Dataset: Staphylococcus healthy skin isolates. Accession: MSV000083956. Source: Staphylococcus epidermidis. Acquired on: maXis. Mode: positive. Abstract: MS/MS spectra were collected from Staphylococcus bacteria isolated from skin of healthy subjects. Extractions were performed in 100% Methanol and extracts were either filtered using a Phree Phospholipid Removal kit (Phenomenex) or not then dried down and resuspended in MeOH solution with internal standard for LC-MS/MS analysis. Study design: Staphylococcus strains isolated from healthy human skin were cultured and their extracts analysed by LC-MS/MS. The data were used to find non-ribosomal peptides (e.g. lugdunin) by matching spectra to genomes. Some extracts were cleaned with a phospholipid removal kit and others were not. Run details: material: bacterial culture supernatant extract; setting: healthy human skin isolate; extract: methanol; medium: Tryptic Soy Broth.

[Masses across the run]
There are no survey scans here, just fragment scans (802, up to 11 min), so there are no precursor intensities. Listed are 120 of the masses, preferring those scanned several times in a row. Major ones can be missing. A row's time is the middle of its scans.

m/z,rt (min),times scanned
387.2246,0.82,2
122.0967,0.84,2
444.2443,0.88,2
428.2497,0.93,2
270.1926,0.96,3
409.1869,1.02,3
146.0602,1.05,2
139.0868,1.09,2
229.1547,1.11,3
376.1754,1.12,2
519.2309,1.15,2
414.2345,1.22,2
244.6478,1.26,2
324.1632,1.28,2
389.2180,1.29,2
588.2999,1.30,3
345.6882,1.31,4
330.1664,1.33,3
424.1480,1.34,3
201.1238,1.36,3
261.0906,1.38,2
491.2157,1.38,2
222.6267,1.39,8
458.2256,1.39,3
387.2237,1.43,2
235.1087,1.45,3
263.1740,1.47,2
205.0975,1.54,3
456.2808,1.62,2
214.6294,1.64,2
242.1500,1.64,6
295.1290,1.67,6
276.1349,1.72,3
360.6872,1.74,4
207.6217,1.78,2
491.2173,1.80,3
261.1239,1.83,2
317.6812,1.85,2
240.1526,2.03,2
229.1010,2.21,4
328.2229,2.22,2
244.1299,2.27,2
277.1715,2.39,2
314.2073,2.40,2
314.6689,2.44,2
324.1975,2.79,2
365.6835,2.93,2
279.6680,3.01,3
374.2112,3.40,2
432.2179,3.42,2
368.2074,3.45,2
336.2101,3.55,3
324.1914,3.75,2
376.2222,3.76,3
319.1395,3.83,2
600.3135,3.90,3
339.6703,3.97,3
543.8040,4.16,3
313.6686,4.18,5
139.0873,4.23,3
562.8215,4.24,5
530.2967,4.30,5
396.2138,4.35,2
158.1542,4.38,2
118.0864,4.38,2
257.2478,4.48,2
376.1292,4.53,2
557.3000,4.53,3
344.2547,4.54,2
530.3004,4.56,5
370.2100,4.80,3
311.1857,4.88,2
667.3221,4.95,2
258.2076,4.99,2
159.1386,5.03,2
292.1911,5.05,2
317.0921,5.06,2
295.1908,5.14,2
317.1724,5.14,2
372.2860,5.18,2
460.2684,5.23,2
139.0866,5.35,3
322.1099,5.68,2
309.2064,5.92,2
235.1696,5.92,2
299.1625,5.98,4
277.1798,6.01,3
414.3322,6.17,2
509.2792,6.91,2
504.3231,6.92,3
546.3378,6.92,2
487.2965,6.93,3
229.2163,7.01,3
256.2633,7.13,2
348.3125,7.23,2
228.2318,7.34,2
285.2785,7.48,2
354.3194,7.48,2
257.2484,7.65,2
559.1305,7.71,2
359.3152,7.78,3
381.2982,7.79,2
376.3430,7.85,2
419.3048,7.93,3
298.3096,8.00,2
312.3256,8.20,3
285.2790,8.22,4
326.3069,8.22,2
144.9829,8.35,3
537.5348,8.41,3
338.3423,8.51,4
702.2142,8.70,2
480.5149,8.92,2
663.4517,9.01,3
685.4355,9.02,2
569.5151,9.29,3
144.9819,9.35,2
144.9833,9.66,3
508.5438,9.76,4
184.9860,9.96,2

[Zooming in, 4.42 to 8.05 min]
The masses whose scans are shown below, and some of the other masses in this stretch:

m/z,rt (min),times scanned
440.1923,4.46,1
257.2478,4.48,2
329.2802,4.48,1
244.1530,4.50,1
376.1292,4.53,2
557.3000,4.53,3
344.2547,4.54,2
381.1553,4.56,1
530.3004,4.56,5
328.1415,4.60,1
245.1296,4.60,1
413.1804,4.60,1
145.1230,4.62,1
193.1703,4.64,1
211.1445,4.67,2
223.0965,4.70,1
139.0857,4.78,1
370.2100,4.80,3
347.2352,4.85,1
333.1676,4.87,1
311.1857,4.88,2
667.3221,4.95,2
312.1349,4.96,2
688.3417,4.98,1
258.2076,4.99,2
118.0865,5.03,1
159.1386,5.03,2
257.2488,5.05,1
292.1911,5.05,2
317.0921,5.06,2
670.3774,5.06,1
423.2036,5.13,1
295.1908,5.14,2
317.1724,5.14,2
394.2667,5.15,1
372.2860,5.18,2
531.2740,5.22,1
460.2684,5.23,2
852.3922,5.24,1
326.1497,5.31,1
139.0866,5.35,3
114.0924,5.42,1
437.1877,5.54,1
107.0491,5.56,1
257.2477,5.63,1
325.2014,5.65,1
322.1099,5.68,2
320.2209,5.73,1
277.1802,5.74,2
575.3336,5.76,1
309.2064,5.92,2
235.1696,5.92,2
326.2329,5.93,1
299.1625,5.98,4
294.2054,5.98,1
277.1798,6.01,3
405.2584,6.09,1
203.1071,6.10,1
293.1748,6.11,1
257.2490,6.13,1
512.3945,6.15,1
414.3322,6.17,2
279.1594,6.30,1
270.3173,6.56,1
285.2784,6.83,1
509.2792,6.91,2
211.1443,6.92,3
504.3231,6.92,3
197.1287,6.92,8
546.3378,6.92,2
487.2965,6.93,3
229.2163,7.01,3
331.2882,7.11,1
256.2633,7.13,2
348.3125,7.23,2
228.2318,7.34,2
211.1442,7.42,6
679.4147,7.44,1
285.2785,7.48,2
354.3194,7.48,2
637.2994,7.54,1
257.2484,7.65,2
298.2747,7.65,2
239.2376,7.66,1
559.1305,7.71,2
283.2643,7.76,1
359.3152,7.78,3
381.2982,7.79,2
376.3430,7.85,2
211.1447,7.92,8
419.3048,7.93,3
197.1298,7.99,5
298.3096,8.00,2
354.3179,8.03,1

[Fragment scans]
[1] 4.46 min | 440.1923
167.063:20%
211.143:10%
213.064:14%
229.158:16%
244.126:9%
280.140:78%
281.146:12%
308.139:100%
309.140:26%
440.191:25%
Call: Likely formula C22H25N5O5 ([M+H]+, ion C22H26N5O5+). This scan alone may not settle the call.
Structure candidates for C22H25N5O5 [M+H]+, most likely first:
- CC(C)CC(NC(=O)c1cc2c(cn1)[nH]c1ccccc12)C(=O)NC(CC(N)=O)C(=O)O (in silico) 0.13
- other 0.87

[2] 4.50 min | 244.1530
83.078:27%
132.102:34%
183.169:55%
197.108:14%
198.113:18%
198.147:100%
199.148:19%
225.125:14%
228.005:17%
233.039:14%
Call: Neutral losses: CH2O2 to 198.147, C2H6O to 198.113. Assigned ions: 198.147 C11H20NO2+, 132.102 C6H14NO2+. Best ion formula, uncertain: C12H22NO4+.

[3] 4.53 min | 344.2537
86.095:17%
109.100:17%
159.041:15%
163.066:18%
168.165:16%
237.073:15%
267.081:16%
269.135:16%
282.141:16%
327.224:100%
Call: Tentative formulas, best first: C17H34N3O4+ 0.76. The first would be C17H33N3O4 as [M+H]+. If C17H34N3O4+: fragments: 327.224 C17H31N2O4+, 109.100 C8H13+.

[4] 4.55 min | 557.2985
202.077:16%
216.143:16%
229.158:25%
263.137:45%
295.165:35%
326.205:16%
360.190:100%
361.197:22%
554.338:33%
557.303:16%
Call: Best ion formula, uncertain: C29H41N4O7+. This scan alone may not settle the call.

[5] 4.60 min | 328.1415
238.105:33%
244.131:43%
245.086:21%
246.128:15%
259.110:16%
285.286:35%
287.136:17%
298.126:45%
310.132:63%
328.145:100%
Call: Neutral losses: H2O to 310.132. Tentative formulas, best first: C18H19FN3O2+ 0.80. The first would be C18H18FN3O2 as [M+H]+. If C18H19FN3O2+: assigned product ions: 310.132 C18H17FN3O+, 244.131 C15H18NO2+, 238.105 C16H13FN+.

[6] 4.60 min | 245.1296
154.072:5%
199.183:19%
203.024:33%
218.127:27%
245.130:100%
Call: Best ion formula, uncertain: C14H17N2O2+. This scan alone may not settle the call.

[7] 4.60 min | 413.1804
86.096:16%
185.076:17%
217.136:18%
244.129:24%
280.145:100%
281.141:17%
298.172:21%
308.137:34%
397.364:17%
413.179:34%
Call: Neutral losses: C5H8O4 to 281.141. Fragments with one fitting formula: 86.096 C5H12N+. Commonly read as 86.096 (leucine or isoleucine immonium), though other structures fit.

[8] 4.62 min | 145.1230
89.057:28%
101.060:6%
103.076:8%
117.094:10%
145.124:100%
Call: Neutral losses: C3H6 to 103.076. The ion is C8H17O2+. This scan alone may not settle the call.

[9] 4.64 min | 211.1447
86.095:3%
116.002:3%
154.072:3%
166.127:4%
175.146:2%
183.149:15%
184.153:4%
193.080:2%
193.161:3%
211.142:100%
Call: Neutral losses: CO to 183.149. Fragment formulas: 183.149 C10H19N2O+, 86.095 C5H12N+. Best ion formula, uncertain: C11H19N2O2+.
Structure candidates for C11H18N2O2 [M+H]+, most likely first:
- Cyclo(proline-leucine), CC(C)CC1NC(=O)C2CCCN2C1=O 0.35
- other 0.65

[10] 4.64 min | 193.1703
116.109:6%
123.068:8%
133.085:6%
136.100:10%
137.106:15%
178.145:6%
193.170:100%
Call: Best ion formula, uncertain: C12H21N2+. This scan alone may not settle the call.

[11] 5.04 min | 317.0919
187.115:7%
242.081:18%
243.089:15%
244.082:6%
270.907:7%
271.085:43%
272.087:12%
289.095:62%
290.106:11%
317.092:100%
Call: Fragments: 289.095 C18H13N2O2+, 271.085 C18H11N2O+. Likely formula C19H12N2O3 ([M+H]+, ion C19H13N2O3+).
Structure candidates for C19H12N2O3 [M+H]+, most likely first:
- 1-benzoyl-9H-pyrido[3,4-b]indole-3-carboxylic acid, O=C(O)c1cc2c([nH]c3ccccc32)c(C(=O)c2ccccc2)n1 0.16
- other 0.84

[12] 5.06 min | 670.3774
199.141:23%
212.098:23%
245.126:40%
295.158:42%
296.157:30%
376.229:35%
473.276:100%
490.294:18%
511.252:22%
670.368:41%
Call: Not annotated.

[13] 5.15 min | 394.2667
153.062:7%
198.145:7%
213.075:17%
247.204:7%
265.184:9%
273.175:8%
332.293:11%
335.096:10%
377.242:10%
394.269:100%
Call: Likely formula C19H37N3O4 ([M+Na]+, ion C19H37N3NaO4+). This ion alone may not settle the call.

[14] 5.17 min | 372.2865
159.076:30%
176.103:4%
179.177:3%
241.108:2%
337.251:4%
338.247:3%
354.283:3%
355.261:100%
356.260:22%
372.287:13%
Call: Comes out with scan 13, and the two masses fit one molecule, C19H37N3O4, as [M+Na]+ there and [M+H]+ here. So this ion is probably C19H38N3O4+.

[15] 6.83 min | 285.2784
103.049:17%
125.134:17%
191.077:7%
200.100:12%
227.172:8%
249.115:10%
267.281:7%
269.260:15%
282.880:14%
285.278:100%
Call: Best ion formula, uncertain: C18H37O2+. This scan alone may not settle the call.

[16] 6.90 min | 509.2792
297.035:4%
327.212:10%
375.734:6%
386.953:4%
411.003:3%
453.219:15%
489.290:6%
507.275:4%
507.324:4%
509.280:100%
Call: Neutral losses: C4H8 to 453.219. Best ion formula, uncertain: C29H43NaO4P+. This ion alone may not settle the call.

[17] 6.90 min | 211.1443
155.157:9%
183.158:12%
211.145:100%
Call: Best ion formula, uncertain: C11H19N2O2+. This scan alone may not settle the call.

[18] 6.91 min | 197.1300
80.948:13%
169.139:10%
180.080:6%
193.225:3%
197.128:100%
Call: Best ion formula, uncertain: C10H17N2O2+. This scan alone may not settle the call.

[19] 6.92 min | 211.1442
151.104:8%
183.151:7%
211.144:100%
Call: Neutral losses: CO to 183.151. Best ion formula, uncertain: C11H19N2O2+. This scan alone may not settle the call.

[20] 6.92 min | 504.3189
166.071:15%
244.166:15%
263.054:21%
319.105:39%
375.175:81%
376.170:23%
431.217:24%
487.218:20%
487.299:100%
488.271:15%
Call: Best ion formula, uncertain: C29H47NO4P+. This ion alone may not settle the call.

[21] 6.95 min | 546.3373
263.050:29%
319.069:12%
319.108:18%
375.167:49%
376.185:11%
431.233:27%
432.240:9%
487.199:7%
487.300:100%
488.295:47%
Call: Tentative formulas, best first: C31H48NO7+ 0.10.

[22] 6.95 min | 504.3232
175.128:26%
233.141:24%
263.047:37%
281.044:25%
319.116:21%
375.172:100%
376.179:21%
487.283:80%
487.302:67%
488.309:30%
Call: Best ion formula, uncertain: C29H47NO4P+. This ion alone may not settle the call.

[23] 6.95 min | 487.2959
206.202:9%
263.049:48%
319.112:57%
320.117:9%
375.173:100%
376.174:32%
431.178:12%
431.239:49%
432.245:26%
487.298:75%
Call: Fragments: 375.173 C21H28O4P+, 319.112 C17H20O4P+. [M+H]+ of C29H43O4P; best candidate, uncertain: CC(C)(C)c1cc2c(c(C(C)(C)C)c1)OP(=O)(O)Oc1c(cc(C(C)(C)C)cc1C(C)(C)C)C2. Likely class: Organic phosphoric acids and derivatives.
Structure candidates for C29H43O4P [M+H]+, most likely first:
- CC(C)(C)c1cc2c(c(C(C)(C)C)c1)OP(=O)(O)Oc1c(cc(C(C)(C)C)cc1C(C)(C)C)C2 0.54
- COP1(=O)Oc2c(cc(C(C)(C)C)cc2C(C)(C)C)-c2cc(C(C)(C)C)cc(C(C)(C)C)c2O1 0.03
- CC(C)(C)c1cc(C(C)(C)C)c2cc1Cc1cc(c(C(C)(C)C)cc1C(C)(C)C)OP(=O)(O)O2 0.03
- other 0.40

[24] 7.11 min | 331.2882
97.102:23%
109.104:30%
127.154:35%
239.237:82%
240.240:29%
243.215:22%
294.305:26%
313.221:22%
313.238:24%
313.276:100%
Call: Neutral losses: H2O to 313.276. Fragments with one fitting formula: 97.102 C7H13+.

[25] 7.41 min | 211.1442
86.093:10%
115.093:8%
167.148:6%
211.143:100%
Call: The ion is C11H19N2O2+. This scan alone may not settle the call.

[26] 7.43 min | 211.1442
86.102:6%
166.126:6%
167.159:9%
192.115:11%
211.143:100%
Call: The ion is C11H19N2O2+. This scan alone may not settle the call.

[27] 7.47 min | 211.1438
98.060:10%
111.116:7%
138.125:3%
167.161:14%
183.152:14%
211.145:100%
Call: Assigned ions: 111.116 C8H15+, 98.060 C5H8NO+. Best ion formula, uncertain: C11H19N2O2+.

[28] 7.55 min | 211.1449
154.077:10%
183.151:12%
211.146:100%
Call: Neutral losses: CO to 183.151. Best ion formula, uncertain: C11H19N2O2+. This scan alone may not settle the call.
Structure candidates for C11H18N2O2 [M+H]+, most likely first:
- Cyclo(proline-leucine), CC(C)CC1NC(=O)C2CCCN2C1=O 0.24
- other 0.76

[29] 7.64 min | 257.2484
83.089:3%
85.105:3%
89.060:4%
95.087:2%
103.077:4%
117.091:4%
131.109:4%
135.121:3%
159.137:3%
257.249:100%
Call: Fragments: 159.137 C9H19O2+, 117.091 C6H13O2+, 103.077 C5H11O2+. Likely formula C16H32O2 ([M+H]+, ion C16H33O2+).

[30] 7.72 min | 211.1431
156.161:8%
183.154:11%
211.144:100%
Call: The ion is C11H19N2O2+. This scan alone may not settle the call.

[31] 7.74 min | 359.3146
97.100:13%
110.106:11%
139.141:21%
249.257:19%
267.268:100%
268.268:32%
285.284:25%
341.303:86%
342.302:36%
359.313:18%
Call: Neutral losses: H2O to 341.303. Tentatively the lipid MG 18:0 (C21H42O4, [M+H]+). This scan alone may not settle the call.

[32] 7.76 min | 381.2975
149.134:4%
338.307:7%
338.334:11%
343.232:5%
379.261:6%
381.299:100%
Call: Appears at about the same time as scan 31, and together they fit one molecule, C21H42O4, as [M+H]+ there and [M+Na]+ here. That would make the ion C21H42NaO4+.

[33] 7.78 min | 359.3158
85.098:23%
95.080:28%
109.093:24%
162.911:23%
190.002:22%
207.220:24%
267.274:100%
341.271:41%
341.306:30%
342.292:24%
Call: Neutral losses: H2O to 341.306. Best ion formula, uncertain: C21H43O4+. Some main peaks are unassigned, so the spectrum may be mixed.

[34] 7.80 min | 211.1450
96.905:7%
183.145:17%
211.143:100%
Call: The ion is C11H19N2O2+. This scan alone may not settle the call.

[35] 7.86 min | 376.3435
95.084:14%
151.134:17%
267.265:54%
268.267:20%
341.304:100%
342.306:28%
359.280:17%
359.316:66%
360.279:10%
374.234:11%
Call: Elutes with scan 31, and together they fit one molecule, C21H42O4, as [M+H]+ there and [M+NH4]+ here. Neutral losses: NH3 to 359.316. Assigned product ions: 359.316 C21H43O4+, 341.304 C21H41O3+, 267.265 C18H35O+, 95.084 C7H11+. Tentatively the lipid MG 18:0 (C21H42O4, [M+NH4]+).

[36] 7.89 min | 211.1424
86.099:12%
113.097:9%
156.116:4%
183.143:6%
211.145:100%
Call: Best ion formula, uncertain: C11H19N2O2+.

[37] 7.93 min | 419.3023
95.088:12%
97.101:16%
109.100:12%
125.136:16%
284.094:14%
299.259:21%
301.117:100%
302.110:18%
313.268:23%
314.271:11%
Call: Fragments with one fitting formula: 97.101 C7H13+.

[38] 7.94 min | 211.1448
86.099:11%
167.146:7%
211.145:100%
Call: The ion is C11H19N2O2+. This scan alone may not settle the call.

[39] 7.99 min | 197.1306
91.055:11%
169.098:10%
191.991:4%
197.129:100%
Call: Neutral losses: C2H4 to 169.098. Best ion formula, uncertain: C13H18Na+.
Structure candidates for C13H18 [M+Na]+, most likely first:
- 1,1,6-Trimethyltetralin, Cc1ccc2c(c1)CCCC2(C)C 0.28
- other 0.72

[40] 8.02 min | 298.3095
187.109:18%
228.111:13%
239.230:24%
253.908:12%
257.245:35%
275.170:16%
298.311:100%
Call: Best ion formula, uncertain: C19H40NO+.

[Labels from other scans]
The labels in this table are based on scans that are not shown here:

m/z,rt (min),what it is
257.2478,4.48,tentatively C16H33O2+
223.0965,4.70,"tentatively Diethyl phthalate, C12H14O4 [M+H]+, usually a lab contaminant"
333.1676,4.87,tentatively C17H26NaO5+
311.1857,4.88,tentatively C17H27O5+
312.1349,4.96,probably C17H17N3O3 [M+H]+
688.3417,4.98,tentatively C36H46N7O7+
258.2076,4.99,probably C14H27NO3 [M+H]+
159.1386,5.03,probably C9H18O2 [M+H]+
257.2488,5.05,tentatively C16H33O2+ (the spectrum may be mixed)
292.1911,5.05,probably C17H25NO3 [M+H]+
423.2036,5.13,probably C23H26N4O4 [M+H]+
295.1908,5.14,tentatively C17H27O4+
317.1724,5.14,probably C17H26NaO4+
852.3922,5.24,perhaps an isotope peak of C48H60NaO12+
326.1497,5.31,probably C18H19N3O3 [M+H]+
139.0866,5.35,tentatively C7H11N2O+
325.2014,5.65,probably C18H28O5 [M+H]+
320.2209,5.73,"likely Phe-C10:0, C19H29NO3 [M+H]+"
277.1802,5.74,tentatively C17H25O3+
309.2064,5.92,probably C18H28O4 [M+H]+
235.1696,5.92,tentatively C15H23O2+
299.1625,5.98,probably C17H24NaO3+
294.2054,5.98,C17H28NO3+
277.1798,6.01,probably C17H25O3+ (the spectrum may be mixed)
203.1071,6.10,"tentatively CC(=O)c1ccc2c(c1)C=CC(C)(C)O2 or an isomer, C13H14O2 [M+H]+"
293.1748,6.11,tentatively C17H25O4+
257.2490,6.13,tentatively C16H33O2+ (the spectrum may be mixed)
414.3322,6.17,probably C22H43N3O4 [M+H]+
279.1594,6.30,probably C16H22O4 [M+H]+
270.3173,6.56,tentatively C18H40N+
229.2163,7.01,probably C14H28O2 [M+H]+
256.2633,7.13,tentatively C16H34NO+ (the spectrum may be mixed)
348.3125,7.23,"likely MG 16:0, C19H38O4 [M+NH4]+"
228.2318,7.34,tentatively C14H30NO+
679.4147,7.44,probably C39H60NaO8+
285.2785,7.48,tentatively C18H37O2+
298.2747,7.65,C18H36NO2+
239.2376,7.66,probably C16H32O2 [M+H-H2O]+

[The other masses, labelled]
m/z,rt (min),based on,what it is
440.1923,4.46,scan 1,probably C22H25N5O5 [M+H]+
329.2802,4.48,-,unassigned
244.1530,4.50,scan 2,tentatively C12H22NO4+
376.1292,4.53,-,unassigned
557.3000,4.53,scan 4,tentatively C29H41N4O7+
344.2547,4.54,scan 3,unassigned
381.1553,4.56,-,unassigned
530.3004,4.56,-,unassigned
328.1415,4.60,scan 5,unassigned
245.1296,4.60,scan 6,tentatively C14H17N2O2+
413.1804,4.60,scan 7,unassigned
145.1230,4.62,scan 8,probably C8H17O2+
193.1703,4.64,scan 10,tentatively C12H21N2+
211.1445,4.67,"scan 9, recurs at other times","tentatively C11H19N2O2+ (perhaps background, or a peak's tail)"
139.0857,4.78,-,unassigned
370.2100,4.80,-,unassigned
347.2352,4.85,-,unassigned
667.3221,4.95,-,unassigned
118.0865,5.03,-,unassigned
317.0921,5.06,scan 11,probably C19H12N2O3 [M+H]+
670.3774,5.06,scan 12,unassigned
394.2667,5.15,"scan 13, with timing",probably [M+Na]+ of the molecule that gives 372.2860 (C19H37N3O4)
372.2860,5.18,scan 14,probably C19H37N3O4 [M+H]+
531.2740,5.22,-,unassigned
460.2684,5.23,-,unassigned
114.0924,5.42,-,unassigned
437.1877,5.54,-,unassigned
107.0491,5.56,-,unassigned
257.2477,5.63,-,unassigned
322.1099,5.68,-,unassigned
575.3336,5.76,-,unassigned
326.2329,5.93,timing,probably [M+NH4]+ of the molecule that gives 309.2064 (C18H28O4)
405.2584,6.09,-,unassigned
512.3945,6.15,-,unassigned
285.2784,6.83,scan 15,tentatively C18H37O2+
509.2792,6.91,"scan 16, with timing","probably [M+Na]+ of the molecule that gives 487.2965 (C29H43O4P), usually a lab contaminant"
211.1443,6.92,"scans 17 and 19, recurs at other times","tentatively C11H19N2O2+ (perhaps background, or a peak's tail)"
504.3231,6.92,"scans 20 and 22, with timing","probably [M+NH4]+ of the molecule that gives 487.2965 (C29H43O4P), usually a lab contaminant"
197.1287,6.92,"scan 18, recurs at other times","tentatively C10H17N2O2+ (perhaps background, or a peak's tail)"
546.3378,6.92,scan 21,unassigned
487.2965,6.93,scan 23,"tentatively CC(C)(C)c1cc2c(c(C(C)(C)C)c1)OP(=O)(O)Oc1c(cc(C(C)(C)C)cc1C(C)(C)C)C2, C29H43O4P [M+H]+, usually a lab contaminant"
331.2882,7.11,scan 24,unassigned
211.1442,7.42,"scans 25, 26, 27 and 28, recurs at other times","probably C11H19N2O2+ (perhaps background, or a peak's tail)"
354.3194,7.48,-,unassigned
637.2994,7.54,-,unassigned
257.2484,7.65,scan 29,probably C16H32O2 [M+H]+
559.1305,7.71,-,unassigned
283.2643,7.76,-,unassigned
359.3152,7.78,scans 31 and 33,"tentatively MG 18:0, C21H42O4 [M+H]+"
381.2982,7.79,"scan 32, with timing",probably [M+Na]+ of the molecule that gives 359.3152 (tentatively MG 18:0)
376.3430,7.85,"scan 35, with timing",probably [M+NH4]+ of the molecule that gives 359.3152 (tentatively MG 18:0)
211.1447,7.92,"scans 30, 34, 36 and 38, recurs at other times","probably C11H19N2O2+ (perhaps background, or a peak's tail)"
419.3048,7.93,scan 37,unassigned
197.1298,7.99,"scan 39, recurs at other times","tentatively C13H18Na+ (perhaps background, or a peak's tail)"
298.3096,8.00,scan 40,tentatively C19H40NO+
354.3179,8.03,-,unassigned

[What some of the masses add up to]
- At 5.18 min, 2 masses probably come from one molecule, C19H37N3O4: 372.2860 [M+H]+ and 394.2667 [M+Na]+.
- At 5.92 min, 2 masses probably come from one molecule, C18H28O4: 309.2064 [M+H]+ and 326.2329 [M+NH4]+.
- At 6.93 min, 3 masses probably come from one molecule, tentatively CC(C)(C)c1cc2c(c(C(C)(C)C)c1)OP(=O)(O)Oc1c(cc(C(C)(C)C)cc1C(C)(C)C)C2 (C29H43O4P), usually a lab contaminant: 487.2965 [M+H]+, 509.2792 [M+Na]+ and 504.3231 [M+NH4]+.
- At 7.78 min, 3 masses probably come from one molecule, tentatively MG 18:0 (C21H42O4): 359.3152 [M+H]+, 381.2982 [M+Na]+ and 376.3430 [M+NH4]+.